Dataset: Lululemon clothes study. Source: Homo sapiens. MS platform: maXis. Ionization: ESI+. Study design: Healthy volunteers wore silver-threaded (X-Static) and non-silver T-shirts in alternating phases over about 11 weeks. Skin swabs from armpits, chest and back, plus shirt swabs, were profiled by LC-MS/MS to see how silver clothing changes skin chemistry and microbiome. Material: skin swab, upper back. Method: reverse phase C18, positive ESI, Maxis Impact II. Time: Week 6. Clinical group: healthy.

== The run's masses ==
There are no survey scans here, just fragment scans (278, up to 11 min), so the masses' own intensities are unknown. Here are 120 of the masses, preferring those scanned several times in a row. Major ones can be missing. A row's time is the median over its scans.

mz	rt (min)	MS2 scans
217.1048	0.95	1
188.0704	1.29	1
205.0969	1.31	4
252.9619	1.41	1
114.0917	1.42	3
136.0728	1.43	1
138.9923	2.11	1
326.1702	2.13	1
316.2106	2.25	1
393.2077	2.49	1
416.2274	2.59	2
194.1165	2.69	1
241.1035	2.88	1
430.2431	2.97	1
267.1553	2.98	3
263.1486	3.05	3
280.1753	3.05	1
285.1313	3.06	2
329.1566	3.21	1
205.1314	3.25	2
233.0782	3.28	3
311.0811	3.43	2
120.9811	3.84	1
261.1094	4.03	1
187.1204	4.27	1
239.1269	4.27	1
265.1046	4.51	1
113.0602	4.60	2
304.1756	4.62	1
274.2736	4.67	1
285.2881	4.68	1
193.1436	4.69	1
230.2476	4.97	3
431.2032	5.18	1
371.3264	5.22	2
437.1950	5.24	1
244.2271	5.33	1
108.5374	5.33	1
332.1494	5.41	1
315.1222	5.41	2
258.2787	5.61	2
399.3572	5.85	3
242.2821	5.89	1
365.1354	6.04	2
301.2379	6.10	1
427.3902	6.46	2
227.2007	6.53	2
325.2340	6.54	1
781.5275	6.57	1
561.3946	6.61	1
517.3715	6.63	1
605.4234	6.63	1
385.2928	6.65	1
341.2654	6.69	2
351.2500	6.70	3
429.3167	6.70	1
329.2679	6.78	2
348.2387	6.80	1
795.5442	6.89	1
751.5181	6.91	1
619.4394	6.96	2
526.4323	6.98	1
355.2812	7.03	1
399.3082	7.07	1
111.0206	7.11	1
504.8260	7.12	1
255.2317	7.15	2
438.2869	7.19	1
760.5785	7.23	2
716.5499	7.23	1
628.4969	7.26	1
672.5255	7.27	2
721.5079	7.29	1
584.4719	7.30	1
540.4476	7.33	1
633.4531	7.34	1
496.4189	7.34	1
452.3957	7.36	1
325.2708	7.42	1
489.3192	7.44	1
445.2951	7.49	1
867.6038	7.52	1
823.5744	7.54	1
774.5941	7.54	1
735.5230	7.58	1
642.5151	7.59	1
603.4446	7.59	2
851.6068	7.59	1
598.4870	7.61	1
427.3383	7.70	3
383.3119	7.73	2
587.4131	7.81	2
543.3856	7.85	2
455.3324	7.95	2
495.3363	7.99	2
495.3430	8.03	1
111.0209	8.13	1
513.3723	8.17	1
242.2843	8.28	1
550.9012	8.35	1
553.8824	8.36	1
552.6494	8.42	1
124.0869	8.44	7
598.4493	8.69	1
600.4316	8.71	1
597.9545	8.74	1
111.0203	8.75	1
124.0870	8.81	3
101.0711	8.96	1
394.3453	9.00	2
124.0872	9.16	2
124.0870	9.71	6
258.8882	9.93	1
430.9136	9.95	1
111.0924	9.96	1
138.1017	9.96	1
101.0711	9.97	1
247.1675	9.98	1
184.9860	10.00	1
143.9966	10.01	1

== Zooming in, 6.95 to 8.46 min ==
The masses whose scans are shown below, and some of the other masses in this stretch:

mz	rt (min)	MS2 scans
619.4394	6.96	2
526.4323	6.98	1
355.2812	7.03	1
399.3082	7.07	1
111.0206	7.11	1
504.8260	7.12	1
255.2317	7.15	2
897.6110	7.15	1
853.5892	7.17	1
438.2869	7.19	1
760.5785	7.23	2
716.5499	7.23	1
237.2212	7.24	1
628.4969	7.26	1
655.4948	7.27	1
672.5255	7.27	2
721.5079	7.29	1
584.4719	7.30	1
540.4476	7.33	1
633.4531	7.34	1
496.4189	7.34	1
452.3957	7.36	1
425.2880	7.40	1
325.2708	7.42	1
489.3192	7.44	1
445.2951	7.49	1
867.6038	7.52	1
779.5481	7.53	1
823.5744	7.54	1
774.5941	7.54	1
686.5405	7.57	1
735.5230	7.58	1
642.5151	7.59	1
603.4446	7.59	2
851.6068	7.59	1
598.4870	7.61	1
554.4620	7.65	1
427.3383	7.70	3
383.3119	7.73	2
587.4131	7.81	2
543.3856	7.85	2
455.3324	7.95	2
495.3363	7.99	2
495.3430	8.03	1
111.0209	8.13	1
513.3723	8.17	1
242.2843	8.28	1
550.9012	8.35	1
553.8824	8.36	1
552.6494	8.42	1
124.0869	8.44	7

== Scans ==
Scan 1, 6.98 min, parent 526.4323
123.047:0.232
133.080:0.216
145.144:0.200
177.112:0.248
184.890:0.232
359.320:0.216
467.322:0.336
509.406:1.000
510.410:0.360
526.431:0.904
Ion formula probably C27H60NO8+. A better scan would help confirm this.

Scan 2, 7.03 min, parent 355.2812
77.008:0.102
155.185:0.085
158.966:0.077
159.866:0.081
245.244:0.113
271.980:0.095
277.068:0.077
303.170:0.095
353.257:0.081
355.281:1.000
Ion formula probably C21H39O4+. A better scan would help confirm this.

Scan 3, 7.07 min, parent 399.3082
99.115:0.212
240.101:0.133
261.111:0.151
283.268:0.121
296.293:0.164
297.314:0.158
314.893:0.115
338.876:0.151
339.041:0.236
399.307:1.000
Ion formula probably C21H44NaO5+. This ion alone may not settle the call.

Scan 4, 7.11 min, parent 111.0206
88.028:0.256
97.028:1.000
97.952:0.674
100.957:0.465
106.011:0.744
Ion formula probably C2H8O3P+. Much of the strong signal is not assigned to this ion.

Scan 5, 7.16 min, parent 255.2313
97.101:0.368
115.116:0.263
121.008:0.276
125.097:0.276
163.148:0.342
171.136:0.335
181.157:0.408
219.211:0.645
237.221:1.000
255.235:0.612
The ion is C16H31O2+.

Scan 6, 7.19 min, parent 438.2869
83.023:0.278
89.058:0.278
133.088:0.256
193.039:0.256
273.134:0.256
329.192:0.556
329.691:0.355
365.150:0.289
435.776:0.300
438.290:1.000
Low-mass fragments fit 89.058 C4H9O2+, 83.023 C3H3N2O+. No confident formula. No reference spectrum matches.

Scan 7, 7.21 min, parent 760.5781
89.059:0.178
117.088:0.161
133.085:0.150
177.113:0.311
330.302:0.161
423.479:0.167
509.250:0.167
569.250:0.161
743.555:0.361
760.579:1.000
Ion formula probably C38H82NO13+.
Annotated peaks: 89.059 = C4H9O2+ | 133.085 = C6H13O3+ | 177.113 = C8H17O4+ | 330.302 = C19H40NO3+ | 743.555 = C38H79O13+ loss of NH3 | 760.579 = C38H82NO13+ precursor

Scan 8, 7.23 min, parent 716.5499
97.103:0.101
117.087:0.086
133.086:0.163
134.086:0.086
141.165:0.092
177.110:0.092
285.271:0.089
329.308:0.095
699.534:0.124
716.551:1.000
Ion formula probably C36H78NO12+. A better scan would help confirm this.

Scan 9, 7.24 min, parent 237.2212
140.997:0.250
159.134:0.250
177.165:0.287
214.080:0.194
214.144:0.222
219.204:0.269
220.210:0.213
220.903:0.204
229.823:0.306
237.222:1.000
The ion is C16H29O+. A better scan would help confirm this. Much of the strong signal is not assigned to this ion.

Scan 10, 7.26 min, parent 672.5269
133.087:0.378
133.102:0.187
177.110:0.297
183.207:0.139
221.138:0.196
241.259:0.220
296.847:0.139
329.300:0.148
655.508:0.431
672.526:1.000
Ion formula probably C34H74NO11+. A better scan would help confirm this.

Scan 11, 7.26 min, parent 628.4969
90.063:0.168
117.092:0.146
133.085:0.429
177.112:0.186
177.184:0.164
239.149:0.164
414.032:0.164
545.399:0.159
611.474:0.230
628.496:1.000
Ion formula probably C32H70NO10+.

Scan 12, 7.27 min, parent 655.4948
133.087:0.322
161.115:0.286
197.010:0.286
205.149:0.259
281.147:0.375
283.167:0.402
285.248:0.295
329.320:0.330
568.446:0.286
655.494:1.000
The ion is C34H71O11+. A better scan would help confirm this. Much of the strong signal is not assigned to this ion.

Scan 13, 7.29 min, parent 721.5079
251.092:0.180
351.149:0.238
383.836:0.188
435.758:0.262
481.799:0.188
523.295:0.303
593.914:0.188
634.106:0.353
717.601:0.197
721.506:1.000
Ion formula probably C36H74NaO12+. This ion alone may not settle the call. Much of the strong signal is not assigned to this ion.

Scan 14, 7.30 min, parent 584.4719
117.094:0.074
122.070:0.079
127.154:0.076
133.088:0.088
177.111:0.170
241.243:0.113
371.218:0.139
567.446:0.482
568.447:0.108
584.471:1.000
Likely CCCCCCCCCCCCCCOCCOCCOCCOCCOCCOCCOCCOCCO or a close isomer (C30H62O9, [M+NH4]+).

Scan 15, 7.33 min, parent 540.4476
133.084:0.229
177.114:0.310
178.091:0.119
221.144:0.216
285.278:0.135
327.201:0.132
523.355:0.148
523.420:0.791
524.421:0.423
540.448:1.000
Ion formula probably C28H62NO8+. A better scan would help confirm this.
Annotated peaks: 285.278 = C18H37O2+ | 327.201 = C14H31O8+ | 523.420 = C28H59O8+ loss of NH3 | 524.421 = C27H58NO8+ loss of CH4 | 540.448 = C28H62NO8+ precursor

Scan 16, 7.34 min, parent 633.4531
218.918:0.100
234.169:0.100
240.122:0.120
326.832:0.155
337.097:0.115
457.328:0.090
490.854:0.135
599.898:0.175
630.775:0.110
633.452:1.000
Ion formula probably C32H66NaO10+. This ion alone may not settle the call.

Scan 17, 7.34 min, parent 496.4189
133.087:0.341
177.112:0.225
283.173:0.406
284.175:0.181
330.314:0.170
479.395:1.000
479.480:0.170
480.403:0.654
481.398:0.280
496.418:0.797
Ion formula probably C26H58NO7+.
Chance of each structure for C26H54O7 [M+NH4]+: 3,6,9,12,15,18-Hexaoxadotriacontan-1-ol, CCCCCCCCCCCCCCOCCOCCOCCOCCOCCOCCO: 0.38 | something else: 0.62
Annotated peaks: 283.173 = C12H27O7+ | 479.395 = C26H55O7+ loss of NH3 | 496.418 = C26H58NO7+ precursor

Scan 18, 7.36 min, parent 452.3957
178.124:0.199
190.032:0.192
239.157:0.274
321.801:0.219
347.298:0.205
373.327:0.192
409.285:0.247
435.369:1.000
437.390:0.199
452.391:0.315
The ion is C24H54NO6+. A better scan would help confirm this.

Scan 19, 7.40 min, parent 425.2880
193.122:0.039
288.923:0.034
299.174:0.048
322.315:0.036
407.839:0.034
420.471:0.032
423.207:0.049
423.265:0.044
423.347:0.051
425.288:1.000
The ion is C22H42NaO6+. This ion alone may not settle the call.

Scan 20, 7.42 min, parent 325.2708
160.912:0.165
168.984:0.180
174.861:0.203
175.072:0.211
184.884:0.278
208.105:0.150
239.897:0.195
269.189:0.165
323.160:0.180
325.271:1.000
The ion is C18H38NaO3+. This ion alone may not settle the call. Much of the strong signal is not assigned to this ion.

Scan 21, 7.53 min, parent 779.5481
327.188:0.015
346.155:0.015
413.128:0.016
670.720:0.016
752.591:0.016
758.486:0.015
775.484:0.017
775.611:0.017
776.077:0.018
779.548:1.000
Ion formula probably C39H80NaO13+. This ion alone may not settle the call.

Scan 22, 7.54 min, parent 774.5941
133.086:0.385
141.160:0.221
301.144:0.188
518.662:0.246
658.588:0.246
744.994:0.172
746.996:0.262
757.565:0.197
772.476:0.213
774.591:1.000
Ion formula probably C39H84NO13+. A better scan would help confirm this.

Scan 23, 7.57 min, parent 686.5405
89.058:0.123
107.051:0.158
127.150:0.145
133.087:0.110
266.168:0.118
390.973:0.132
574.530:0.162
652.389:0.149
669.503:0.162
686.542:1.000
Ion formula probably C35H76NO11+. A better scan would help confirm this.

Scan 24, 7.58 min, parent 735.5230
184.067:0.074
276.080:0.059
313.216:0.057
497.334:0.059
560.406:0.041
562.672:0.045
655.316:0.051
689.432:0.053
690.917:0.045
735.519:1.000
Ion formula probably C37H76NaO12+. This ion alone may not settle the call.

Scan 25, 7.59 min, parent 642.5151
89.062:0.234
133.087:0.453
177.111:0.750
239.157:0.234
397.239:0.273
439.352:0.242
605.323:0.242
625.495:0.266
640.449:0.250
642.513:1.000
Ion formula probably C33H72NO10+.

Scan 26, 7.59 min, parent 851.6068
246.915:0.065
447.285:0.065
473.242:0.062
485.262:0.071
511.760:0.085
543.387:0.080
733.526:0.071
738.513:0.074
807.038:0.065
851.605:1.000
Ion formula probably C43H88NaO14+. This ion alone may not settle the call.

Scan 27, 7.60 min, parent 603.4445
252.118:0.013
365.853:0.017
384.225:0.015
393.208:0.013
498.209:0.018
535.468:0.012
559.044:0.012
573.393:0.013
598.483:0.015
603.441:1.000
Ion formula probably C31H64NaO9+. This ion alone may not settle the call.

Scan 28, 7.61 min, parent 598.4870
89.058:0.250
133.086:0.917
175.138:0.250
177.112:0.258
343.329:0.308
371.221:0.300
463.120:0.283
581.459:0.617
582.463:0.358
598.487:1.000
Ion formula probably C31H68NO9+. A better scan would help confirm this.
Annotated peaks: 581.459 = C31H65O9+ loss of NH3 | 582.463 = C30H64NO9+ loss of CH4 | 598.487 = C31H68NO9+ precursor

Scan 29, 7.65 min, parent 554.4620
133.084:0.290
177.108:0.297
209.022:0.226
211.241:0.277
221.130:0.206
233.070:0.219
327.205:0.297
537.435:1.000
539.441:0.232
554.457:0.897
The ion is C29H64NO8+. A better scan would help confirm this.

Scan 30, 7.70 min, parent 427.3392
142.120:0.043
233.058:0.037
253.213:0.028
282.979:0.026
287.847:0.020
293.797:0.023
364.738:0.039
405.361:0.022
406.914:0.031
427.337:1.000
Ion formula probably C23H48NaO5+. This ion alone may not settle the call.

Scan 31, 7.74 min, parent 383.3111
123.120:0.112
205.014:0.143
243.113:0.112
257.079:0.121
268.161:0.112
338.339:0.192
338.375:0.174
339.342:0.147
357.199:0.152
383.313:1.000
The ion is C21H44NaO4+. This ion alone may not settle the call. Much of the strong signal is not assigned to this ion.

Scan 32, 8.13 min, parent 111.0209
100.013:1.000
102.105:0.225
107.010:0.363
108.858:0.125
Ion formula probably C2H8O3P+. A better scan would help confirm this. Much of the strong signal is not assigned to this ion.

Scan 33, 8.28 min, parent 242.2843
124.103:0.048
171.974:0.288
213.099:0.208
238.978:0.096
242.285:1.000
Ion formula probably C16H36N+.

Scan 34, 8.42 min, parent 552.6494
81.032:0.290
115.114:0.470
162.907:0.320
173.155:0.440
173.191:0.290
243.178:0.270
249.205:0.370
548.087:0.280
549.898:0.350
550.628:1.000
Low-mass fragments fit 173.191 C11H25O+, 115.114 C7H15O+. No confident formula. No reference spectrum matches.

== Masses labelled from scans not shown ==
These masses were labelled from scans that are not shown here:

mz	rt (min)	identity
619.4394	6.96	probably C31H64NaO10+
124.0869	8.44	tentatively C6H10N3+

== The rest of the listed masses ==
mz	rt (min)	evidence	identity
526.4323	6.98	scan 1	tentatively C27H60NO8+
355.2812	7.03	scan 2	tentatively C21H39O4+
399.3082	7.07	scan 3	tentatively C21H44NaO5+
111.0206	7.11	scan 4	tentatively C2H8O3P+ (the spectrum may be mixed)
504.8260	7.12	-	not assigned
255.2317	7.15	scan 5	probably C16H31O2+
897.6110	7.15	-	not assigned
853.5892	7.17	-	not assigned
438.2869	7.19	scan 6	not assigned
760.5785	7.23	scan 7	tentatively C38H82NO13+, in a PEG-type series, so probably a contaminant
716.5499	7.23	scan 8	tentatively C36H78NO12+, in a PEG-type series, so probably a contaminant
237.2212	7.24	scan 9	probably C16H29O+ (the spectrum may be mixed)
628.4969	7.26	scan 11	tentatively C32H70NO10+, in a PEG-type series, so probably a contaminant
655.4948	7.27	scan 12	probably C34H71O11+ (the spectrum may be mixed)
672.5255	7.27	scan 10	tentatively C34H74NO11+, in a PEG-type series, so probably a contaminant
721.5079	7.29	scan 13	tentatively C36H74NaO12+ (the spectrum may be mixed)
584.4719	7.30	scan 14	likely CCCCCCCCCCCCCCOCCOCCOCCOCCOCCOCCOCCOCCO or an isomer, C30H62O9 [M+NH4]+, usually a lab contaminant
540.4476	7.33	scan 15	tentatively C28H62NO8+, in a PEG-type series, so probably a contaminant
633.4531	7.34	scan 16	tentatively C32H66NaO10+
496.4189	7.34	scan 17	tentatively C26H58NO7+, in a PEG-type series, so probably a contaminant
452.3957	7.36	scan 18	probably C24H54NO6+, in a PEG-type series, so probably a contaminant
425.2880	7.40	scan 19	probably C22H42NaO6+
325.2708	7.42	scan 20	probably C18H38NaO3+ (the spectrum may be mixed)
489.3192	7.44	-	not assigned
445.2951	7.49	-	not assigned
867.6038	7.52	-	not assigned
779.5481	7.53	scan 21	tentatively C39H80NaO13+
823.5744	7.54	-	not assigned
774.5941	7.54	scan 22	tentatively C39H84NO13+
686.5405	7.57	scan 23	tentatively C35H76NO11+
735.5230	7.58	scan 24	tentatively C37H76NaO12+
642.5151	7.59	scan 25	tentatively C33H72NO10+
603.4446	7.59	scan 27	tentatively C31H64NaO9+
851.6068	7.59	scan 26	tentatively C43H88NaO14+
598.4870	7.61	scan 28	tentatively C31H68NO9+
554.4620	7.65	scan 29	probably C29H64NO8+
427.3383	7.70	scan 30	tentatively C23H48NaO5+
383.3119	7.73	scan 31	probably C21H44NaO4+ (the spectrum may be mixed)
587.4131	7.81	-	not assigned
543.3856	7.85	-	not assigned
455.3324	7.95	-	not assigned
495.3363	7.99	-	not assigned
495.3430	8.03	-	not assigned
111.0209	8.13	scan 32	tentatively C2H8O3P+ (the spectrum may be mixed)
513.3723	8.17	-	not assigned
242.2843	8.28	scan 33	tentatively C16H36N+
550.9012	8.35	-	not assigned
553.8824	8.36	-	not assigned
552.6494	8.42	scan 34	not assigned